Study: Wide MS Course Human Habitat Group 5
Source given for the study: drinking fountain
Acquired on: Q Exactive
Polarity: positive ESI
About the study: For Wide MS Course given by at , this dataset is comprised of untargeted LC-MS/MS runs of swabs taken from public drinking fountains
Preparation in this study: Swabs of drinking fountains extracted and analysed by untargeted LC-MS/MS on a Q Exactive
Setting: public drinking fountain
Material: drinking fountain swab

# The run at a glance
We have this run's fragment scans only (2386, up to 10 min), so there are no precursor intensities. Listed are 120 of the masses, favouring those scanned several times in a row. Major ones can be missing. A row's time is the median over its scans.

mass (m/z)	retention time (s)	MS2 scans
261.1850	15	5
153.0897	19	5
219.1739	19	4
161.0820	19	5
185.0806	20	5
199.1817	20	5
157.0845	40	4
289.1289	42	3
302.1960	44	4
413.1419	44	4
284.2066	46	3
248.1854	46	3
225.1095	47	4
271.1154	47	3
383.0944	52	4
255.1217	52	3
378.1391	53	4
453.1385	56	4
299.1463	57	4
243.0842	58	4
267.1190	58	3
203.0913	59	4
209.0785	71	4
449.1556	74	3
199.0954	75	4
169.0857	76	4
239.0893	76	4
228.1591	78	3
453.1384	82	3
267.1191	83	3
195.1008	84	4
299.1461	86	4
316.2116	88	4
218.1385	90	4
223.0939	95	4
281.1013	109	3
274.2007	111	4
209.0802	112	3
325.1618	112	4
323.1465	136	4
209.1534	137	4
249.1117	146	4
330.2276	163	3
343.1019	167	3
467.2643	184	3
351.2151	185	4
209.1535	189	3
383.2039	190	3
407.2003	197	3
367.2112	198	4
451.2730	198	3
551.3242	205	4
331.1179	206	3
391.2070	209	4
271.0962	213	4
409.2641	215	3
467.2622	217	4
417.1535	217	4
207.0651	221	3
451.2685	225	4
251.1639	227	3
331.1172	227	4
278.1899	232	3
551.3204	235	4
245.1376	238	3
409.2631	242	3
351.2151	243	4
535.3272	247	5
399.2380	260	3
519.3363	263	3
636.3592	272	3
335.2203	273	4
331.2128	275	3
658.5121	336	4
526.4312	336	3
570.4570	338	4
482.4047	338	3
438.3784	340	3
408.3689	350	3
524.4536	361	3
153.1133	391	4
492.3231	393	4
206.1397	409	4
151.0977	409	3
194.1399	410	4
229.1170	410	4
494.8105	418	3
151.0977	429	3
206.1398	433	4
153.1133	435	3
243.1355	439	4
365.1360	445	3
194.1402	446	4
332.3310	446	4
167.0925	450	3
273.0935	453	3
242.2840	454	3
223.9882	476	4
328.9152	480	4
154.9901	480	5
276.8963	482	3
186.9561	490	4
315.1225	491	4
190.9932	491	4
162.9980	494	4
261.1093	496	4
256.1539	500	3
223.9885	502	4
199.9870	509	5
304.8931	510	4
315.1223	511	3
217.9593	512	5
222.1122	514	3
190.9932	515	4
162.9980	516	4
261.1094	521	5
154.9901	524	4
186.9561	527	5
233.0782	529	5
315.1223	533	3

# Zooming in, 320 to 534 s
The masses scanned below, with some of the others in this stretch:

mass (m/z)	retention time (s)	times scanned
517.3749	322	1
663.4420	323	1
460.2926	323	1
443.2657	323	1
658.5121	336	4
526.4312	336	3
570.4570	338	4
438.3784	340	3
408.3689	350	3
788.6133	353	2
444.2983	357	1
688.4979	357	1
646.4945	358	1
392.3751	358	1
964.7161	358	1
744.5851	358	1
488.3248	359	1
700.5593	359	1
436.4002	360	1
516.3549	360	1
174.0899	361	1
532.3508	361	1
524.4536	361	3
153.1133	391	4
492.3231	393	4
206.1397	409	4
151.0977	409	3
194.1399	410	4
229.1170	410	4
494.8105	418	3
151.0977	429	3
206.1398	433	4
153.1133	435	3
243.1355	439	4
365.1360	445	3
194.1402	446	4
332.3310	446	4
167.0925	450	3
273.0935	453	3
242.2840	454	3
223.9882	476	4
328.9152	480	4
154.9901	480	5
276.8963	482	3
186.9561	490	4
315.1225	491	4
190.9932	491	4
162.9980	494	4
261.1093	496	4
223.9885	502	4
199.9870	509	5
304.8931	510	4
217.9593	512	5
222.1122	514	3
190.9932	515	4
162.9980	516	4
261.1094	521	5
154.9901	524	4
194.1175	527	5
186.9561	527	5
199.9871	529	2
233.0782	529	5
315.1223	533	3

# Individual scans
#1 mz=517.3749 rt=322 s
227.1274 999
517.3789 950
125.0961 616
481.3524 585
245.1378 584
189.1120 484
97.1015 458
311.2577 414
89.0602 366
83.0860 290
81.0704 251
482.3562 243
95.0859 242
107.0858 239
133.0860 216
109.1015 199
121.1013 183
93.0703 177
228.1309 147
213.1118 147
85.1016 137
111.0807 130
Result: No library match. Tentative formulas, best first: C28H53O8+ 0.27. Fragments with one fitting formula: 133.0860 C6H13O3+, 111.0807 C7H11O+, 109.1015 C8H13+, 107.0858 C8H11+, 97.1015 C7H13+, 95.0859 C7H11+, 93.0703 C7H9+, 89.0602 C4H9O2+, 85.1016 C6H13+, 83.0860 C6H11+, 81.0704 C6H9+.

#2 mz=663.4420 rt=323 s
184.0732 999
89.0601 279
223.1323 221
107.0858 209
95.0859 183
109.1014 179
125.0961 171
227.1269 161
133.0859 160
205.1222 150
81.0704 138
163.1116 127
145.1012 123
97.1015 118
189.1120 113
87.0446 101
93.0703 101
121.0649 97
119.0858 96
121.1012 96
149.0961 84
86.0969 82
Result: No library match. No formula scored well. Fragments with one fitting formula: 163.1116 C11H15O+, 145.1012 C11H13+, 133.0859 C6H13O3+, 121.0649 C8H9O+, 119.0858 C9H11+, 109.1014 C8H13+, 107.0858 C8H11+, 97.1015 C7H13+, 95.0859 C7H11+, 93.0703 C7H9+, 89.0601 C4H9O2+, 87.0446 C4H7O2+, 86.0969 C5H12N+, 81.0704 C6H9+.

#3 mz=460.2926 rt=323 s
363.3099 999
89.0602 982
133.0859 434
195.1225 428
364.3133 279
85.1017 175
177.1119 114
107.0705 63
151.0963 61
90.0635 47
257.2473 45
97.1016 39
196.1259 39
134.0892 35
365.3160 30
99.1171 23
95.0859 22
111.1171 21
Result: Likely CCCCCCCCCCCCOCCOCCOCCOCCOS(=O)(=O)O or a close isomer (C20H42O8S, [M+NH4]+). Likely class: Organic sulfuric acids and derivatives.
Fragment ions: m/z 363.3099 C20H43O5+; m/z 257.2473 C16H33O2+; m/z 195.1225 C8H19O5+; m/z 177.1119 C8H17O4+; m/z 151.0963 C6H15O4+; m/z 133.0859 C6H13O3+; m/z 107.0705 C4H11O3+; m/z 89.0602 C4H9O2+; m/z 85.1017 C6H13+

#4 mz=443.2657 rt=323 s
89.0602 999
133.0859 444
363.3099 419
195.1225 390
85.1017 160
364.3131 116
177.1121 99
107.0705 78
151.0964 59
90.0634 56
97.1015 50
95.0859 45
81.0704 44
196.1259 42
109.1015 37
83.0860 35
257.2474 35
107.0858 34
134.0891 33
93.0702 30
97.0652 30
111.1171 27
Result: Elutes with scan 3, and the two masses fit one molecule, C20H42O8S, as [M+NH4]+ there and [M+H]+ here. Likely CCCCCCCCCCCCOCCOCCOCCOCCOS(=O)(=O)O or a close isomer (C20H42O8S, [M+H]+). Likely class: Organic sulfuric acids and derivatives.
Fragment ions: m/z 363.3099 C20H43O5+; m/z 195.1225 C8H19O5+; m/z 177.1121 C8H17O4+; m/z 151.0964 C6H15O4+; m/z 133.0859 C6H13O3+; m/z 107.0705 C4H11O3+; m/z 97.1015 C7H13+; m/z 95.0859 C7H11+; m/z 89.0602 C4H9O2+; m/z 85.1017 C6H13+; m/z 81.0704 C6H9+

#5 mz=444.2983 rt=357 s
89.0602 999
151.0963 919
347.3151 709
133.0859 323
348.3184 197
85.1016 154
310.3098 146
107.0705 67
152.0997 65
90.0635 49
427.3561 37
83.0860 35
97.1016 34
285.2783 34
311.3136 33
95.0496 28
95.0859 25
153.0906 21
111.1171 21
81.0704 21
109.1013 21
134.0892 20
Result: Likely 2-[2-(2-tetradecoxyethoxy)ethoxy]ethyl hydrogen sulfate, CCCCCCCCCCCCCCOCCOCCOCCOS(=O)(=O)O or a close isomer (C20H42O7S, [M+NH4]+). Likely class: Organic sulfuric acids and derivatives.
Fragment ions: m/z 347.3151 C20H43O4+; m/z 151.0963 C6H15O4+; m/z 133.0859 C6H13O3+; m/z 107.0705 C4H11O3+; m/z 89.0602 C4H9O2+; m/z 85.1016 C6H13+

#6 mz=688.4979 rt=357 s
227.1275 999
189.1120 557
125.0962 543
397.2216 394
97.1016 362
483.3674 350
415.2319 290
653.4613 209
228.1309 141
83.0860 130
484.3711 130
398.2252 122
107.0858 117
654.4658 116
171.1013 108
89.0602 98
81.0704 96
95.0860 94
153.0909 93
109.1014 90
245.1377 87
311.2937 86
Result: Best ion formula, uncertain: C37H70NO10+.
Fragment ions: m/z 653.4613 C37H65O9+; m/z 483.3674 C28H51O6+; m/z 415.2319 C21H35O8+; m/z 311.2937 C20H39O2+; m/z 245.1377 C12H21O5+; m/z 227.1275 C12H19O4+; m/z 189.1120 C9H17O4+; m/z 171.1013 C9H15O3+; m/z 153.0909 C9H13O2+; m/z 109.1014 C8H13+; m/z 107.0858 C8H11+; m/z 97.1016 C7H13+; m/z 95.0860 C7H11+; m/z 83.0860 C6H11+; m/z 81.0704 C6H9+

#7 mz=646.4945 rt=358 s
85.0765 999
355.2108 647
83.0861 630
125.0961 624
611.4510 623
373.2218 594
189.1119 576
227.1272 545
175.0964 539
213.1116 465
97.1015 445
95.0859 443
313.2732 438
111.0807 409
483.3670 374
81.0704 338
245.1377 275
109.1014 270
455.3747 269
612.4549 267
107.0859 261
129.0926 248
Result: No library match. No formula scored well. Fragments with one fitting formula: 111.0807 C7H11O+, 109.1014 C8H13+, 107.0859 C8H11+, 97.1015 C7H13+, 95.0859 C7H11+, 85.0765 C4H9N2+, 83.0861 C6H11+, 81.0704 C6H9+.

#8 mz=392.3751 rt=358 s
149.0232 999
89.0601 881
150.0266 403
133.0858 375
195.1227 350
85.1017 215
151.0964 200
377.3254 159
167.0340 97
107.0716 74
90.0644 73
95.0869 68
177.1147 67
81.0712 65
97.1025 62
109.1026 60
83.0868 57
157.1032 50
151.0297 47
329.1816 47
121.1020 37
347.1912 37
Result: Best ion formula, uncertain: C22H50NO4+.

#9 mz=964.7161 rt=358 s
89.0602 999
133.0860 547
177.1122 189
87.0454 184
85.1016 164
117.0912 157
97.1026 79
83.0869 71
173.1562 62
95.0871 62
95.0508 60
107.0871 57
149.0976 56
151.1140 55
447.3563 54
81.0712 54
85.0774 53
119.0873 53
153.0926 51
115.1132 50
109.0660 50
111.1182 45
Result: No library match. No formula scored well. Fragments with one fitting formula: 133.0860 C6H13O3+, 117.0912 C6H13O2+, 89.0602 C4H9O2+, 85.1016 C6H13+.

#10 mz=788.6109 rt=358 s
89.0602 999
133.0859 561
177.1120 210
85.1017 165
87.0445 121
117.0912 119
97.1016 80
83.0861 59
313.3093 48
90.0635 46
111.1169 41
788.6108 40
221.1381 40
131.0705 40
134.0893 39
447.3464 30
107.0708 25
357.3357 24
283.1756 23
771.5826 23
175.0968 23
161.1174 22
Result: Tentatively CCCCCCCCCCCCCCCCOCCOCCOCCOCCOCCOCCOCCOCCOCCOCCOCCOCCO or a related isomer (C40H82O13, [M+NH4]+). Likely class: Organooxygen compounds.
Fragment ions: m/z 788.6108 precursor; m/z 313.3093 C20H41O2+; m/z 221.1381 C10H21O5+; m/z 177.1120 C8H17O4+; m/z 133.0859 C6H13O3+; m/z 131.0705 C6H11O3+; m/z 117.0912 C6H13O2+; m/z 111.1169 C8H15+; m/z 97.1016 C7H13+; m/z 89.0602 C4H9O2+; m/z 87.0445 C4H7O2+; m/z 85.1017 C6H13+; m/z 83.0861 C6H11+
Possible structures for C40H82O13 [M+NH4]+ (probability): CCCCCCCCCCCCCCCCOCCOCCOCCOCCOCCOCCOCCOCCOCCOCCOCCOCCO 0.38; CCCCCCCCC(CCCCCC)COCCOCCOCCOCCOCCOCCOCCOCCOCCOCCOCCOCCO 0.05; CCCCCCCCCCCCC(CC)COCCOCCOCCOCCOCCOCCOCCOCCOCCOCCOCCOCCO 0.04; not listed 0.53

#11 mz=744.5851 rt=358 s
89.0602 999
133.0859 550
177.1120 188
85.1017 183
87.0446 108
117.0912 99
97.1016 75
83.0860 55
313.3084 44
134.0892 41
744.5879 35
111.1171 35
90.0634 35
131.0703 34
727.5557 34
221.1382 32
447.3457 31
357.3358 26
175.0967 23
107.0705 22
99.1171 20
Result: Tentatively CCCCCCCCCCCCCCCCOCCOCCOCCOCCOCCOCCOCCOCCOCCOCCOCCO or a related isomer (C38H78O12, [M+NH4]+). Likely class: Organooxygen compounds.
Fragment ions: m/z 744.5879 precursor; m/z 177.1120 C8H17O4+; m/z 133.0859 C6H13O3+; m/z 117.0912 C6H13O2+; m/z 97.1016 C7H13+; m/z 89.0602 C4H9O2+; m/z 87.0446 C4H7O2+; m/z 85.1017 C6H13+; m/z 83.0860 C6H11+

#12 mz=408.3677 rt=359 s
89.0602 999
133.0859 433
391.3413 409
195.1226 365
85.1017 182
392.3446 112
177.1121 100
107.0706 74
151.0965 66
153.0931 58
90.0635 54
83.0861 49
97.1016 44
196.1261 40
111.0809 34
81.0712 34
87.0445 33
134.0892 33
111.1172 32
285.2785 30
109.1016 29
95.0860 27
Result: Tentatively 2-[2-[2-(2-tetradecoxyethoxy)ethoxy]ethoxy]ethanol, CCCCCCCCCCCCCCOCCOCCOCCOCCO or a related isomer (C22H46O5, [M+NH4]+). Likely class: Organooxygen compounds.
Fragment ions: m/z 391.3413 C22H47O5+; m/z 195.1226 C8H19O5+; m/z 151.0965 C6H15O4+; m/z 107.0706 C4H11O3+; m/z 97.1016 C7H13+; m/z 85.1017 C6H13+; m/z 83.0861 C6H11+

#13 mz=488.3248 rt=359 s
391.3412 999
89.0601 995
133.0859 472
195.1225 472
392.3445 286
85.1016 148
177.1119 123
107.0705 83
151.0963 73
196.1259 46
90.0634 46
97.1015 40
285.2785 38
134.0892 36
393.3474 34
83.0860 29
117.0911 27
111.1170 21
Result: Likely CCCCCCCCCCCCCCOCCOCCOCCOCCOS(=O)(=O)O or a close isomer (C22H46O8S, [M+NH4]+). Likely class: Organic sulfuric acids and derivatives.
Fragment ions: m/z 391.3412 C22H47O5+; m/z 195.1225 C8H19O5+; m/z 177.1119 C8H17O4+; m/z 151.0963 C6H15O4+; m/z 133.0859 C6H13O3+; m/z 107.0705 C4H11O3+; m/z 89.0601 C4H9O2+; m/z 85.1016 C6H13+

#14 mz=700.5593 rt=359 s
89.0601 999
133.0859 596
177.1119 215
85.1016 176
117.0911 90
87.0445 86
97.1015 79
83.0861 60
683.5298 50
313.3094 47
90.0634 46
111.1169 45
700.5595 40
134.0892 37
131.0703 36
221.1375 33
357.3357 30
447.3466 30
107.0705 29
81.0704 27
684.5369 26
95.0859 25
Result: Tentatively CCCCCCCCCCCCCCCCOCCOCCOCCOCCOCCOCCOCCOCCOCCOCCO or a related isomer (C36H74O11, [M+NH4]+). Likely class: Organooxygen compounds.
Fragment ions: m/z 700.5595 precursor; m/z 683.5298 C36H75O11+; m/z 313.3094 C20H41O2+; m/z 177.1119 C8H17O4+; m/z 133.0859 C6H13O3+; m/z 117.0911 C6H13O2+; m/z 111.1169 C8H15+; m/z 97.1015 C7H13+; m/z 89.0601 C4H9O2+; m/z 87.0445 C4H7O2+; m/z 85.1016 C6H13+; m/z 83.0861 C6H11+

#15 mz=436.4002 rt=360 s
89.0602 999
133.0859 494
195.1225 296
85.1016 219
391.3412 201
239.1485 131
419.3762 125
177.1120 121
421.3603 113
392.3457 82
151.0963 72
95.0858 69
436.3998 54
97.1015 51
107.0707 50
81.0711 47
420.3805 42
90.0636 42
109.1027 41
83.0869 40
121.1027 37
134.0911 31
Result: Ion C24H54NO5+, likely [M+NH4]+ of C24H50O5; structure open.
Fragment ions: m/z 436.3998 precursor; m/z 391.3412 C22H47O5+; m/z 195.1225 C8H19O5+; m/z 151.0963 C6H15O4+; m/z 107.0707 C4H11O3+; m/z 97.1015 C7H13+; m/z 95.0858 C7H11+; m/z 85.1016 C6H13+
Possible structures for C24H50O5 [M+NH4]+ (probability): 2-[2-[2-(2-hexadecoxyethoxy)ethoxy]ethoxy]ethanol, CCCCCCCCCCCCCCCCOCCOCCOCCOCCO 0.50; not listed 0.50

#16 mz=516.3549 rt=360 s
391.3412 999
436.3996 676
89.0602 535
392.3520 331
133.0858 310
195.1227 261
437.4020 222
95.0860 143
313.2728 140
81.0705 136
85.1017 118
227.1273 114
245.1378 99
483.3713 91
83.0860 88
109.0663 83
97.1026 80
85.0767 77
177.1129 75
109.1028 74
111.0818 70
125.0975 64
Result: Best ion formula, uncertain: C24H54NO8S+. The call may need more than this one scan.
Fragment ions: m/z 391.3412 C22H47O5+; m/z 245.1378 C12H21O5+; m/z 227.1273 C12H19O4+; m/z 195.1227 C8H19O5+; m/z 177.1129 C8H17O4+; m/z 133.0858 C6H13O3+; m/z 95.0860 C7H11+; m/z 89.0602 C4H9O2+; m/z 85.1017 C6H13+; m/z 83.0860 C6H11+; m/z 81.0705 C6H9+

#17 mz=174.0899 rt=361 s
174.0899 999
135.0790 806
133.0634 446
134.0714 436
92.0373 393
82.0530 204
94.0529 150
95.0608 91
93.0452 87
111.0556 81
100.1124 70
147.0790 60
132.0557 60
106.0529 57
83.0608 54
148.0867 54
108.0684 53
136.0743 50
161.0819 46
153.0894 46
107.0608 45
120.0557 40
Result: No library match. No formula scored well. Fragments with one fitting formula: 134.0714 C7H8N3+, 132.0557 C7H6N3+, 120.0557 C6H6N3+, 107.0608 C6H7N2+, 95.0608 C5H7N2+.

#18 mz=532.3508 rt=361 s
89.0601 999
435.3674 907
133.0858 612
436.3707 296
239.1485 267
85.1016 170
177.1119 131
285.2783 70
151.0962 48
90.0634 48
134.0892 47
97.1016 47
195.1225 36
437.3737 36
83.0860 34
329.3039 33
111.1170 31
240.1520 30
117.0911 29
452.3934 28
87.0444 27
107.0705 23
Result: Tentatively CCCCCCCCCCCCCCOCCOCCOCCOCCOCCOS(=O)(=O)O or a related isomer (C24H50O9S, [M+NH4]+). Likely class: Organic sulfuric acids and derivatives.
Fragment ions: m/z 435.3674 C24H51O6+; m/z 285.2783 C18H37O2+; m/z 239.1485 C10H23O6+; m/z 177.1119 C8H17O4+; m/z 151.0962 C6H15O4+; m/z 133.0858 C6H13O3+; m/z 97.1016 C7H13+; m/z 89.0601 C4H9O2+; m/z 85.1016 C6H13+

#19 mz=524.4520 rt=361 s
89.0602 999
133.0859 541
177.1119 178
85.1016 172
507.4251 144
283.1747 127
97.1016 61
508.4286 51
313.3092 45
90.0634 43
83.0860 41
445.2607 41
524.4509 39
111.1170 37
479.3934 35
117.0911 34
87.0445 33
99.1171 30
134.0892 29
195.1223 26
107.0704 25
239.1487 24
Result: Tentatively CCCCCCCCCCCCCCCCOCCOCCOCCOCCOCCOCCO or a related isomer (C28H58O7, [M+NH4]+). Likely class: Organooxygen compounds.
Fragment ions: m/z 524.4509 precursor; m/z 507.4251 C28H59O7+; m/z 283.1747 C12H27O7+; m/z 97.1016 C7H13+; m/z 85.1016 C6H13+; m/z 83.0860 C6H11+
Possible structures for C28H58O7 [M+NH4]+ (probability): CCCCCCCCCCCCCCCCOCCOCCOCCOCCOCCOCCO 0.37; not listed 0.63

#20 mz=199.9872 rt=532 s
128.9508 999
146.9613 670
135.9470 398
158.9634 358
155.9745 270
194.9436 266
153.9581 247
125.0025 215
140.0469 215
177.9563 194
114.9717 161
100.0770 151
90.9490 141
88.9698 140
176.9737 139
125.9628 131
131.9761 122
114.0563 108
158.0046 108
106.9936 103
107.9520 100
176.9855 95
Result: Likely inorganic or metal-containing ion.

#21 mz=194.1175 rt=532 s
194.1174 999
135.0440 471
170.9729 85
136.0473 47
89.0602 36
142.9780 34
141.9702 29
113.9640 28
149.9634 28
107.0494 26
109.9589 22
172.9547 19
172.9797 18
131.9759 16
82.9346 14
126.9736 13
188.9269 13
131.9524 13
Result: Best ion formula, uncertain: C11H16NO2+. This scan alone may not settle the call.
Fragment ions: m/z 194.1174 precursor; m/z 135.0440 C8H7O2+; m/z 107.0494 C7H7O+

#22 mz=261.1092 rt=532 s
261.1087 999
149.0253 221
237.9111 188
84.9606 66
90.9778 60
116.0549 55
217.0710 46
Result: Likely inorganic or metal-containing ion. This scan alone may not settle the call.

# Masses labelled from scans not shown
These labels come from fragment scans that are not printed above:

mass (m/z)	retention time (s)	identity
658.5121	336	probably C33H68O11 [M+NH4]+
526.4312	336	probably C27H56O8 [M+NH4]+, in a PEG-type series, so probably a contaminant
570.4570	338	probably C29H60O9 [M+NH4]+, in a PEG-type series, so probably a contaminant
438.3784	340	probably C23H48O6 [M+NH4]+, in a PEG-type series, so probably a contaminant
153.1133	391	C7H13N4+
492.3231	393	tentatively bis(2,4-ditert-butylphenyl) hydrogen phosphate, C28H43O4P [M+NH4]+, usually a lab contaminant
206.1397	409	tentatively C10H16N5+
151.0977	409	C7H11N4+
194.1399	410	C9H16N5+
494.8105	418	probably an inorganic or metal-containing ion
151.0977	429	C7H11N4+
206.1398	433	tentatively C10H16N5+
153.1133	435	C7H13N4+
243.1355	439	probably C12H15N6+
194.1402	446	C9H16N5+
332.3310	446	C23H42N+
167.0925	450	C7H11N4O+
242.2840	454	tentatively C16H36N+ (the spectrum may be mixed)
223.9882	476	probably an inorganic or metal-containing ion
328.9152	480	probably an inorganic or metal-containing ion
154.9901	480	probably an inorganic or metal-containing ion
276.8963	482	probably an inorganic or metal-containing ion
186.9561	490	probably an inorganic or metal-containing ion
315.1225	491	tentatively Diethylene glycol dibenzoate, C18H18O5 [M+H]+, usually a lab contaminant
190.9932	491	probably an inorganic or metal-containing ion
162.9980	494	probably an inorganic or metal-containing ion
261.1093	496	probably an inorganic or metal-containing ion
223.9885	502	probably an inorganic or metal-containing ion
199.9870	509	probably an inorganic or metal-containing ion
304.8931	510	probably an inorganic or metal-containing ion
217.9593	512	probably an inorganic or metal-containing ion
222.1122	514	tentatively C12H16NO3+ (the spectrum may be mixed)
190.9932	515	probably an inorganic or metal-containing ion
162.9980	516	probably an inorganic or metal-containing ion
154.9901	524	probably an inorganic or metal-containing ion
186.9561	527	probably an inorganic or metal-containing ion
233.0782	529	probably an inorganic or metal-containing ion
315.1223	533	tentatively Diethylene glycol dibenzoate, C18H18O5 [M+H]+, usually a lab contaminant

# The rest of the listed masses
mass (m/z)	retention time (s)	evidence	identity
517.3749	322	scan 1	unassigned
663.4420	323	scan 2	unassigned
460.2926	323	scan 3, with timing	probably [M+NH4]+ of the molecule that gives 443.2657 (likely CCCCCCCCCCCCOCCOCCOCCOCCOS(=O)(=O)O or an isomer), usually a lab contaminant
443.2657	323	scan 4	likely CCCCCCCCCCCCOCCOCCOCCOCCOS(=O)(=O)O or an isomer, C20H42O8S [M+H]+, usually a lab contaminant
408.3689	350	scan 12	tentatively 2-[2-[2-(2-tetradecoxyethoxy)ethoxy]ethoxy]ethanol or an isomer, C22H46O5 [M+NH4]+, usually a lab contaminant
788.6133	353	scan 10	tentatively CCCCCCCCCCCCCCCCOCCOCCOCCOCCOCCOCCOCCOCCOCCOCCOCCOCCO or an isomer, C40H82O13 [M+NH4]+, usually a lab contaminant
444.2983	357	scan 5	likely 2-[2-(2-tetradecoxyethoxy)ethoxy]ethyl hydrogen sulfate or an isomer, C20H42O7S [M+NH4]+, usually a lab contaminant
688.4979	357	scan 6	tentatively C37H70NO10+
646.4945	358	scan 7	unassigned
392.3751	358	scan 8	tentatively C22H50NO4+, in a PEG-type series, so probably a contaminant
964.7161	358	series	probably an ethoxylated polymer, in a series with steps of C2H4O
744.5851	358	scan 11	tentatively CCCCCCCCCCCCCCCCOCCOCCOCCOCCOCCOCCOCCOCCOCCOCCOCCO or an isomer, C38H78O12 [M+NH4]+, usually a lab contaminant
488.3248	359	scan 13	likely CCCCCCCCCCCCCCOCCOCCOCCOCCOS(=O)(=O)O or an isomer, C22H46O8S [M+NH4]+, usually a lab contaminant
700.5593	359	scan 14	tentatively CCCCCCCCCCCCCCCCOCCOCCOCCOCCOCCOCCOCCOCCOCCOCCO or an isomer, C36H74O11 [M+NH4]+, usually a lab contaminant
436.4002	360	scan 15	probably C24H50O5 [M+NH4]+, in a PEG-type series, so probably a contaminant
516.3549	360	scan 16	tentatively C24H54NO8S+
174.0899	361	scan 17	unassigned
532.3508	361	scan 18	tentatively CCCCCCCCCCCCCCOCCOCCOCCOCCOCCOS(=O)(=O)O or an isomer, C24H50O9S [M+NH4]+, usually a lab contaminant
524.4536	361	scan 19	tentatively CCCCCCCCCCCCCCCCOCCOCCOCCOCCOCCOCCO or an isomer, C28H58O7 [M+NH4]+, usually a lab contaminant
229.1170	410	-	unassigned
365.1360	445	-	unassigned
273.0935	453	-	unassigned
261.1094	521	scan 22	probably an inorganic or metal-containing ion
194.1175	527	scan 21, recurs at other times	tentatively C11H16NO2+ (perhaps background, or a peak's tail)
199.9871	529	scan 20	probably an inorganic or metal-containing ion

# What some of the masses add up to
- At 323 s, 2 masses probably come from one molecule, likely CCCCCCCCCCCCOCCOCCOCCOCCOS(=O)(=O)O or an isomer (C20H42O8S), usually a lab contaminant: 443.2657 [M+H]+ and 460.2926 [M+NH4]+.